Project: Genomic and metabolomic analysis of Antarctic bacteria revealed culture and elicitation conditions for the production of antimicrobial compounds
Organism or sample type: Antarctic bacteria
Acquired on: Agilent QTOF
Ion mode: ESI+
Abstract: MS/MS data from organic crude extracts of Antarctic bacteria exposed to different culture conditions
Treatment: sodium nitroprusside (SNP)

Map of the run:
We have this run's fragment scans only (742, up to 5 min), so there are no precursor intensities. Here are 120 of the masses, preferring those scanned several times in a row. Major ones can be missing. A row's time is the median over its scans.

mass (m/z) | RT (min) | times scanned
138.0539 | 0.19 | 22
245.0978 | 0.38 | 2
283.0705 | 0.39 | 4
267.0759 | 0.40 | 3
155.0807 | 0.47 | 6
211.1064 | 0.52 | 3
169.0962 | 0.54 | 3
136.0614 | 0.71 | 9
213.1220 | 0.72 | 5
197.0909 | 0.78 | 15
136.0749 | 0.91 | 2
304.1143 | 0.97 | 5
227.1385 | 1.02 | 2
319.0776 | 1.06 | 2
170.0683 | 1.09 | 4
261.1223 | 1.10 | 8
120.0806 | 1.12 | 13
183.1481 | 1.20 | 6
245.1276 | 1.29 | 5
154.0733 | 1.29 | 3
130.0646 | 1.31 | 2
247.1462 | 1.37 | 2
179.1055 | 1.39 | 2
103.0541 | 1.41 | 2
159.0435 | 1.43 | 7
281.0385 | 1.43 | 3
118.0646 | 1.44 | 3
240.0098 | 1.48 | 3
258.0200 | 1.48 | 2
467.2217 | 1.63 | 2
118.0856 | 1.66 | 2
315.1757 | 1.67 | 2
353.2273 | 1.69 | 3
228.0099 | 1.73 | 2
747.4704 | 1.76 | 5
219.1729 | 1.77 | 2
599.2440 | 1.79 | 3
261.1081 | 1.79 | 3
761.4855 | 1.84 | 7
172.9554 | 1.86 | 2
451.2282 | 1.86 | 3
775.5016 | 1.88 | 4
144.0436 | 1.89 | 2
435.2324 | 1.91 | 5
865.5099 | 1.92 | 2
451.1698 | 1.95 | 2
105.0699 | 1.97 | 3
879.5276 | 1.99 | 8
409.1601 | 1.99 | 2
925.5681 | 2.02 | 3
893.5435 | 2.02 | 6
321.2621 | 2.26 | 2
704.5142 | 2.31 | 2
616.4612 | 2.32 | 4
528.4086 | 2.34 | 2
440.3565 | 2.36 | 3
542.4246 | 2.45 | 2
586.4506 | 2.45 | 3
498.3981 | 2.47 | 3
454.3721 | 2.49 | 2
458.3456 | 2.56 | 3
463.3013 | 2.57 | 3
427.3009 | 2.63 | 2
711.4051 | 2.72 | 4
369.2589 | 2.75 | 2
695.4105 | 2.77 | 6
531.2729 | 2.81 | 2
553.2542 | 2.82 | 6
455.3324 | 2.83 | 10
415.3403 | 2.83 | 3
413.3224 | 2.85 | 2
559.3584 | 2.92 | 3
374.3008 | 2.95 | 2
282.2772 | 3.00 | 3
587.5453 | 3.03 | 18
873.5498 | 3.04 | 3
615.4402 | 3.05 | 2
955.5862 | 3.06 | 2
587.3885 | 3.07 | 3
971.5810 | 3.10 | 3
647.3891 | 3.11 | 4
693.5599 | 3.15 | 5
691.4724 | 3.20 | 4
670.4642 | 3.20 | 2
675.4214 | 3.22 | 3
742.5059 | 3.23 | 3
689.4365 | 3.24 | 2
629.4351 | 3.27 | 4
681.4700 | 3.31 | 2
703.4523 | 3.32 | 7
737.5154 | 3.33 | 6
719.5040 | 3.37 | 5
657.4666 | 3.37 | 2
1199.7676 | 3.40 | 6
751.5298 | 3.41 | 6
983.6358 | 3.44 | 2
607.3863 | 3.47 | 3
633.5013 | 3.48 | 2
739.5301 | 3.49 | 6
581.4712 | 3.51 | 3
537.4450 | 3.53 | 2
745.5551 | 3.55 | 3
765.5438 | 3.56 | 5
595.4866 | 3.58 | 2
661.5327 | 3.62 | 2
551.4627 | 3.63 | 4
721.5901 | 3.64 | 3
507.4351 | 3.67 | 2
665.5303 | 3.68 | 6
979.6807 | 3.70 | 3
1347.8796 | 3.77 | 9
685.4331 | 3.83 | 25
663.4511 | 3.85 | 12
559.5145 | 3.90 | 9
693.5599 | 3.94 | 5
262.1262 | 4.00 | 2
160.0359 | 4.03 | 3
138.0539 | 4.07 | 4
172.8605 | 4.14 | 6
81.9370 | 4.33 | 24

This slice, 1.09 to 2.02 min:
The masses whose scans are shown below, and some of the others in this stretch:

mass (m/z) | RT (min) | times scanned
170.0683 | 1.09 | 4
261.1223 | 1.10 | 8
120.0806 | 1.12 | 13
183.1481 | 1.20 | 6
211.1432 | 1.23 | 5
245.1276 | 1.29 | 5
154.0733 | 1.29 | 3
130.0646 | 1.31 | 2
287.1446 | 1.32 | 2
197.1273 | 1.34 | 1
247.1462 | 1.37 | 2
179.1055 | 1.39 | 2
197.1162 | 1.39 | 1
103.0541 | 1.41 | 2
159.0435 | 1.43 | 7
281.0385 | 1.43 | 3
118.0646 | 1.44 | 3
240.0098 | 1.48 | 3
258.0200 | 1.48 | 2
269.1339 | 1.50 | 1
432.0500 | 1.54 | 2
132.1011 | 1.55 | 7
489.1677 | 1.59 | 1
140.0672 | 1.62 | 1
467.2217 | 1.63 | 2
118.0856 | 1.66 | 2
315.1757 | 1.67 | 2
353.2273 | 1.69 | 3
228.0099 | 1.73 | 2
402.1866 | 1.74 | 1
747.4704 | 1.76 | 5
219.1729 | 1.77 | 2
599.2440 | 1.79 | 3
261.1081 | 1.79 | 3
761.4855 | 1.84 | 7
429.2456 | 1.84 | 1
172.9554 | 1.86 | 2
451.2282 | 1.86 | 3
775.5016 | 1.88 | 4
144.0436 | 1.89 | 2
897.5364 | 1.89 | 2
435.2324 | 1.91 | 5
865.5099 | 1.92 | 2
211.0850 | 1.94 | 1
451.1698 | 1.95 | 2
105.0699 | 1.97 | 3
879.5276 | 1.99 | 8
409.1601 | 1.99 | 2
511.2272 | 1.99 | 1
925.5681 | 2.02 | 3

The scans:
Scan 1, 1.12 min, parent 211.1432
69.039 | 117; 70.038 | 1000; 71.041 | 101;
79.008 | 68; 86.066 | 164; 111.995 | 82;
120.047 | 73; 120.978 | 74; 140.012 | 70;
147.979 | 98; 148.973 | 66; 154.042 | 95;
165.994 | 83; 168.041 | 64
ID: The ion is C11H19N2O2+. This scan alone may not settle the call. Much of the strong signal is not assigned to this ion.

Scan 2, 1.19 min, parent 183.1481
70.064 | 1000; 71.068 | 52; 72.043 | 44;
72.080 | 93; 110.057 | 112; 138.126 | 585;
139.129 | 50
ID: Best ion formula, uncertain: C10H19N2O+. Confidence 0.84.
Peaks: 70.064: C4H8N+ (C6H11NO lost); 72.043: C3H6NO+ (C7H13N lost); 72.080: C4H10N+ (C6H9NO lost); 138.126: C9H16N+ (CH3NO lost)
Possible structures for C10H18N2O [M+H]+ (probability): 12% CC(C)CC1NC(=O)C2CCCN12 (in silico); 88% something else

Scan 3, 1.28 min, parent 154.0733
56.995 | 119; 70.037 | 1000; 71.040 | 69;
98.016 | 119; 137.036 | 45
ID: Best ion formula, uncertain: C5H8N5O+. This scan alone may not settle the call. Much of the strong signal is not assigned to this ion.

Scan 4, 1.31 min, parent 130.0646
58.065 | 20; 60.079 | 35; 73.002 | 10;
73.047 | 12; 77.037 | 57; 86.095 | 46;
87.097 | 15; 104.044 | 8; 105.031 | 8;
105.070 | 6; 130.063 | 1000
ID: Best ion formula, uncertain: C9H8N+.

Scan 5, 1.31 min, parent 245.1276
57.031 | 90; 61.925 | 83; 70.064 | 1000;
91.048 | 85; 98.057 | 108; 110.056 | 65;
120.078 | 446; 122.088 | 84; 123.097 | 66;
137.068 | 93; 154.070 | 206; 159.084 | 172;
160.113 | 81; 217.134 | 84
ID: Tentatively cyclo(L-Phe-D-Pro), O=C1NC(Cc2ccccc2)C(=O)N2CCCC12 or a related isomer (C14H16N2O2, [M+H]+). Confidence 0.58. Class: Carboxylic acids and derivatives.
Peaks: 70.064: C4H8N+ (C10H9NO2 lost); 91.048: C2H7N2O2+ (C12H10 lost); 217.134: C13H17N2O+ (CO lost)

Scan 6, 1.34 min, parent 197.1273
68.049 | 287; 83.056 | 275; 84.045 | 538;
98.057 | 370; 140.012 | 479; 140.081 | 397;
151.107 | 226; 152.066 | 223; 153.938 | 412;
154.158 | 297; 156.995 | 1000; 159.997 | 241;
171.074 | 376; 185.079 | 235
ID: Small ions: 84.045 C4H6NO+. Often a marker: 84.045 (glutamate or glutamine fragment); isomers are possible.

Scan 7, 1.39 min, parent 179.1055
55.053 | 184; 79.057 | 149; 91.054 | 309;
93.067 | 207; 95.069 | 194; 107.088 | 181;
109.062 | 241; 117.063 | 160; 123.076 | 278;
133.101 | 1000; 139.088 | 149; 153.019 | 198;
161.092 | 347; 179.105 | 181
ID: C11H15O2+; most likely C11H14O2 as [M+H]+. No structure assigned. Much of the strong signal is not assigned to this ion.

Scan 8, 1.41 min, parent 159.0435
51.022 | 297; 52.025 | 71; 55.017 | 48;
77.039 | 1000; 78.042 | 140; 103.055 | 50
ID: The ion is C10H7O2+. Confidence 0.99.
Peaks: 51.022: C4H3+ (C6H4O2 lost); 55.017: C3H3O+ (C7H4O lost); 77.039: C6H5+ (C4H2O2 lost); 103.055: C8H7+ (C2O2 lost)

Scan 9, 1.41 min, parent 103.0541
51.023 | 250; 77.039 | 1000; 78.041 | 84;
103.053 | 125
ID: The ion is C8H7+. Confidence 0.99.
Peaks: 51.023: C4H3+ (C4H4 lost); 77.039: C6H5+ (C2H2 lost); 103.053: C8H7+ precursor

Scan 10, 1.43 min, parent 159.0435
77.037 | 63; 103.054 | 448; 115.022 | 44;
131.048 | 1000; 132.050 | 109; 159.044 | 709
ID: The ion is C10H7O2+. Confidence 1.00.
Peaks: 77.037: C6H5+ (C4H2O2 lost); 103.054: C8H7+ (C2O2 lost); 131.048: C9H7O+ (CO lost); 159.044: C10H7O2+ precursor

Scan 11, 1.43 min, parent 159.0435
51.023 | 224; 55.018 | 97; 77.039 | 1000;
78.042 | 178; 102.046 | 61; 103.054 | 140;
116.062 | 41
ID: The ion is C10H7O2+. Confidence 0.99.
Peaks: 51.023: C4H3+ (C6H4O2 lost); 55.018: C3H3O+ (C7H4O lost); 77.039: C6H5+ (C4H2O2 lost); 103.054: C8H7+ (C2O2 lost)
Possible structures for C10H6O2 [M+H]+ (probability): 22% 1,4-Naphthoquinone, O=C1C=CC(=O)c2ccccc21; 10% 4-prop-2-ynoylbenzaldehyde, C#CC(=O)c1ccc(C=O)cc1; 4% hepta-1,3,5-triynyl prop-2-enoate, C=CC(=O)OC#CC#CC#CC; 64% something else

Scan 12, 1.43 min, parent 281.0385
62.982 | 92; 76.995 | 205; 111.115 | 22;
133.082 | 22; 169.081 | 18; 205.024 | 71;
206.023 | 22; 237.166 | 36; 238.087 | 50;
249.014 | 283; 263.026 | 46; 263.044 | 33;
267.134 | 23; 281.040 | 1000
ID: Losses from the precursor: CH4O to 249.014.

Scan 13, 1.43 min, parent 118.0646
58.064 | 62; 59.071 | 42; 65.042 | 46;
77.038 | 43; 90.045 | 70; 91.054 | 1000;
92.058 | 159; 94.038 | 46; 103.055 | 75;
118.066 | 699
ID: The ion is C8H8N+. Confidence 0.92.
Peaks: 77.038: C6H5+ (C2H3N lost); 91.054: C7H7+ (HCN lost); 118.066: C8H8N+ precursor

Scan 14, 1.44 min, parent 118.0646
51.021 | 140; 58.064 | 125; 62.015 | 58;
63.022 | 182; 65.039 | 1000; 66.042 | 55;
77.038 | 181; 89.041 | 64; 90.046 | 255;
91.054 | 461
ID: The ion is C8H8N+. Confidence 1.00. Class: Indoles and derivatives.
Peaks: 51.021: C4H3+ (C4H5N lost); 63.022: C5H3+ (C3H5N lost); 65.039: C5H5+ (C3H3N lost); 77.038: C6H5+ (C2H3N lost); 91.054: C7H7+ (HCN lost)

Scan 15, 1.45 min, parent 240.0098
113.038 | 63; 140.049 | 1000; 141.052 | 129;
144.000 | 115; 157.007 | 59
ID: The ion is best explained as C7H9Cl2FN3O+.
Peaks: 140.049: C7H7FNO+ (H2Cl2N2 lost); 144.000: C6H4ClFN+ (CH5ClN2O lost)

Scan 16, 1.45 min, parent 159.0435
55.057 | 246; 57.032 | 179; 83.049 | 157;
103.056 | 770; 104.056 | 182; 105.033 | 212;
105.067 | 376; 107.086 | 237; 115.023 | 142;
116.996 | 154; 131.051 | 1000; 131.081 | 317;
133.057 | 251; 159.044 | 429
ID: The ion is C10H7O2+. This scan alone may not settle the call.

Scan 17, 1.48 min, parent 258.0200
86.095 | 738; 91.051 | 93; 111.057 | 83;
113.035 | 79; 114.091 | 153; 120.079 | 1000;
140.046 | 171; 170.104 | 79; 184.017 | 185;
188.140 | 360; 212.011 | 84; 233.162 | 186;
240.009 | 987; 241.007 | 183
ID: Losses from the precursor: H2O to 240.009. Ranked ion formulas (unconfirmed): C6H13NO6PS+, score 0.09.

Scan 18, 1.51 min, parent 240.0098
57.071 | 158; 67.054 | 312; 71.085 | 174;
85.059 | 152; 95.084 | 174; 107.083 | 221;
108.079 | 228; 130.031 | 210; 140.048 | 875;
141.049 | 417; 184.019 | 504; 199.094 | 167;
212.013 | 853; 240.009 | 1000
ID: Losses from the precursor: CO to 212.013.

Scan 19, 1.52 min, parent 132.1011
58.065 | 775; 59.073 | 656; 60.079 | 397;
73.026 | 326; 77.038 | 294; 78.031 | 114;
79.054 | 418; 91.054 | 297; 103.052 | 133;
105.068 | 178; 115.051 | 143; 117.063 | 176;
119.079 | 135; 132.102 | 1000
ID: The ion is C6H14NO2+. Confidence 1.00.
Peaks: 58.065: C3H8N+ (C3H6O2 lost); 60.079: C3H10N+ (C3H4O2 lost); 79.054: C6H7+ (2 H2O + NH3 lost); 132.102: C6H14NO2+ precursor
Possible structures (probability): 18% (2-hydroxy-3-oxopropyl)-trimethylazanium, C[N+](C)(C)CC(O)C=O as [M]+; 14% Beta-alanine betaine, C[N+](C)(C)CCC(=O)[O-] as [M+H]+; 68% something else

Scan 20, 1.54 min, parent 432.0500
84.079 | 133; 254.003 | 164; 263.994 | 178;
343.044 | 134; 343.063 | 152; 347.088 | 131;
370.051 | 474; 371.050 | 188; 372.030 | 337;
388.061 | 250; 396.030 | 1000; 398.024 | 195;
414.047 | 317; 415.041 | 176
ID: Losses from the precursor: 2 H2O to 396.030, CO2 to 388.061, C2H4O2 to 372.030. Small ions: 84.079 C5H10N+.

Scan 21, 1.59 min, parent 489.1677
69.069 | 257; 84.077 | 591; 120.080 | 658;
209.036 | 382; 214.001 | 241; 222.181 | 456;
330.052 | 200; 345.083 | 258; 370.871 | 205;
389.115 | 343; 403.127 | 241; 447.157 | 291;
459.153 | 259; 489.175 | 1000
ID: Losses from the precursor: C2H2O to 447.157. Small ions: 69.069 C5H9+.

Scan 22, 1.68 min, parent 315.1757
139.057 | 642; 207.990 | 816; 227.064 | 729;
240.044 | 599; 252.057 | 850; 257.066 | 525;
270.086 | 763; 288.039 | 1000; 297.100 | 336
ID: Best ion formula, uncertain: C16H27O6+. Possibly formed in the source.

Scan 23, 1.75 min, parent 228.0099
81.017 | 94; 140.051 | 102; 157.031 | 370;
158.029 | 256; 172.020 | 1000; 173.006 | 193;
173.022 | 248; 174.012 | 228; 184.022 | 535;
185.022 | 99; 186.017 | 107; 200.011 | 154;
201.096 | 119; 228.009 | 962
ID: Best ion formula, uncertain: C12H6NO2S+. Confidence 0.57.
Peaks: 172.020: C10H6NS+ (C2O2 lost); 184.022: C11H6NS+ (CO2 lost); 228.009: C12H6NO2S+ precursor

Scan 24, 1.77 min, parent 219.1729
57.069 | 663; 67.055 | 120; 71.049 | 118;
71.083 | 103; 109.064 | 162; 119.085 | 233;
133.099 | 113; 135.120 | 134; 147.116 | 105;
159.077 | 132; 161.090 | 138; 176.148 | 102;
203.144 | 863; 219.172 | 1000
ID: The ion is C15H23O+. Confidence 0.96.
Peaks: 57.069: C4H9+ (C11H14O lost); 67.055: C5H7+ (C10H16O lost); 71.049: C4H7O+ (C11H16 lost); 109.064: C7H9O+ (C8H14 lost); 119.085: C9H11+ (C6H12O lost); 133.099: C10H13+ (C5H10O lost); 147.116: C11H15+ (C4H8O lost); 203.144: C14H19O+ (CH4 lost); 219.172: C15H23O+ precursor

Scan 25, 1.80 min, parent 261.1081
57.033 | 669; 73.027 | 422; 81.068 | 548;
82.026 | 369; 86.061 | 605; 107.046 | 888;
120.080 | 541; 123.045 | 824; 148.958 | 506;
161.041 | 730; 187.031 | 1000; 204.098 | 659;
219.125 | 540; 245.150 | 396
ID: Small ions: 86.061 C4H8NO+, 73.027 C3H5O2+, 57.033 C3H5O+.

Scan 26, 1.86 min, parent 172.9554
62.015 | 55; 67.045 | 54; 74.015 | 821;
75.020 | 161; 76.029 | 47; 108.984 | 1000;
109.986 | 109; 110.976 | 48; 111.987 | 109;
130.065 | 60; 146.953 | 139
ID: Best ion formula, uncertain: C7H3Cl2O+. Possibly formed in the source. Confidence 0.79.

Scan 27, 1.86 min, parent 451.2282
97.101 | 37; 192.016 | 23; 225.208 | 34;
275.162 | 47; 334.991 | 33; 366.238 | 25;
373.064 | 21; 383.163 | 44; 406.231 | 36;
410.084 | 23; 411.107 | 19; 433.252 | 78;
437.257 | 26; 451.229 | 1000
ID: The ion is C22H36NaO8+. This ion alone may not settle the call.

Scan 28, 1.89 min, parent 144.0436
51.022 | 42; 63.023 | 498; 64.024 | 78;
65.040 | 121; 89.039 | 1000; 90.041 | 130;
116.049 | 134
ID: Best ion formula, uncertain: C9H6NO+. Confidence 0.87.
Peaks: 51.022: C4H3+ (C5H3NO lost); 63.023: C5H3+ (C4H3NO lost); 89.039: C7H5+ (C2HNO lost); 116.049: C8H6N+ (CO lost)

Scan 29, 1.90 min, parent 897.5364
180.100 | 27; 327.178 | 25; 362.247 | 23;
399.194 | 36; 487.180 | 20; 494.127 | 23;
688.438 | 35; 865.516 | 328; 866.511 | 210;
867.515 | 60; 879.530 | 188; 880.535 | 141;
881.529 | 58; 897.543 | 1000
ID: Losses from the precursor: H2O to 879.530, CH4O to 865.516.

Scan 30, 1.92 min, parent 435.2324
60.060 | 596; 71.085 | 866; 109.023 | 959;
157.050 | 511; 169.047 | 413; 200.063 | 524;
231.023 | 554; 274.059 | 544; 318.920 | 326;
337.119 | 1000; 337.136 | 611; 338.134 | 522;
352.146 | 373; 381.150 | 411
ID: Small ions: 71.085 C5H11+.

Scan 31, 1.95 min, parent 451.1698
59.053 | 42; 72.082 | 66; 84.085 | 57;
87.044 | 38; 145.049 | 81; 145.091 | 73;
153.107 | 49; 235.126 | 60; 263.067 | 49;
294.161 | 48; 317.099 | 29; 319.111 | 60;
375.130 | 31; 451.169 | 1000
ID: Small ions: 87.044 C4H7O2+, 72.082 C4H10N+.

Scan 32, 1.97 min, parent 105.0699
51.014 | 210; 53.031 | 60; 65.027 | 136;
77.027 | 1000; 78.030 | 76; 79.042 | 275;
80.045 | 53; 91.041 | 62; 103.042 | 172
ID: Best ion formula, uncertain: C8H9+. This scan alone may not settle the call. Much of the strong signal is not assigned to this ion.

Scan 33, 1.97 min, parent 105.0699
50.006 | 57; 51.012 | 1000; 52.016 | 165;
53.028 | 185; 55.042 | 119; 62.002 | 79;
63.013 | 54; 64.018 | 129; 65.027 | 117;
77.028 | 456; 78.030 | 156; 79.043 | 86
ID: Best ion formula, uncertain: C8H9+. Much of the strong signal is not assigned to this ion.

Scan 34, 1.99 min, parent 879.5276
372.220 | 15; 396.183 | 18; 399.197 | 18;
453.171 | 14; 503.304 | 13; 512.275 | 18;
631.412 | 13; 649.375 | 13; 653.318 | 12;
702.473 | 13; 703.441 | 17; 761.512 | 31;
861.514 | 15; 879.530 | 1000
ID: Losses from the precursor: H2O to 861.514.

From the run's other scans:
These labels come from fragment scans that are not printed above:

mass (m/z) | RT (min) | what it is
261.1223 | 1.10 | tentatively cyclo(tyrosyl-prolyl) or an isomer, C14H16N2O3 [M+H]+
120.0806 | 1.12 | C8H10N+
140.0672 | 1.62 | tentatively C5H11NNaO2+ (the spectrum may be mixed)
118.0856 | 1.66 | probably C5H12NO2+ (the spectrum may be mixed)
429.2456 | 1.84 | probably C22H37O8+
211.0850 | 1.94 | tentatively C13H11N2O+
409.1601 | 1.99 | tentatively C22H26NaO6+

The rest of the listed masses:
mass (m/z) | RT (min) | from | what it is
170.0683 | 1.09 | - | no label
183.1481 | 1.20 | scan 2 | tentatively C10H19N2O+
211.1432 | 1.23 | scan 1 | probably C11H19N2O2+ (the spectrum may be mixed)
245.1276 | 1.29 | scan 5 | tentatively cyclo(L-Phe-D-Pro) or an isomer, C14H16N2O2 [M+H]+
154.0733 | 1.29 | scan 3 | tentatively C5H8N5O+ (the spectrum may be mixed)
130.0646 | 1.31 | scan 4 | tentatively C9H8N+
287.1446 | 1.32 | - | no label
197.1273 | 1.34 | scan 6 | no label
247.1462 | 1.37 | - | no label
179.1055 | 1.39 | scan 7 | probably C11H14O2 [M+H]+ (the spectrum may be mixed)
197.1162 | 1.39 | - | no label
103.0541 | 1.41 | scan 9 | C8H7+
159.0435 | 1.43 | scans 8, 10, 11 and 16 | C10H7O2+
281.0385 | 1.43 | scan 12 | no label
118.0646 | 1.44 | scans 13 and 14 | C8H8N+
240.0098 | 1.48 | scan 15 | C7H9Cl2FN3O+
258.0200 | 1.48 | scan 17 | no label
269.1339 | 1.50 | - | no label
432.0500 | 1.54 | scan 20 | no label
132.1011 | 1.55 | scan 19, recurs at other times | C6H14NO2+ (perhaps background, or a peak's tail)
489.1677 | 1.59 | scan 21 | no label
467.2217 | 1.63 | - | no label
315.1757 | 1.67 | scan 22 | tentatively C16H27O6+
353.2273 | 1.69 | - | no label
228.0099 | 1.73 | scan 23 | tentatively C12H6NO2S+
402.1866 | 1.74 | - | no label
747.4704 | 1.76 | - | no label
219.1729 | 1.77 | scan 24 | C15H23O+
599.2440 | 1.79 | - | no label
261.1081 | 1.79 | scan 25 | no label
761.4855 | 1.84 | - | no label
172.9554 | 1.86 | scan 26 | tentatively C7H3Cl2O+
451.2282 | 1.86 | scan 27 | probably C22H36NaO8+
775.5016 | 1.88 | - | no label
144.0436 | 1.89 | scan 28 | tentatively C9H6NO+
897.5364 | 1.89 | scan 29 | no label
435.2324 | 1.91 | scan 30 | no label
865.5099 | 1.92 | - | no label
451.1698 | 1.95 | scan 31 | no label
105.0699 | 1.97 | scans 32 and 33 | tentatively C8H9+ (the spectrum may be mixed)
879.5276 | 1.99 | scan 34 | no label
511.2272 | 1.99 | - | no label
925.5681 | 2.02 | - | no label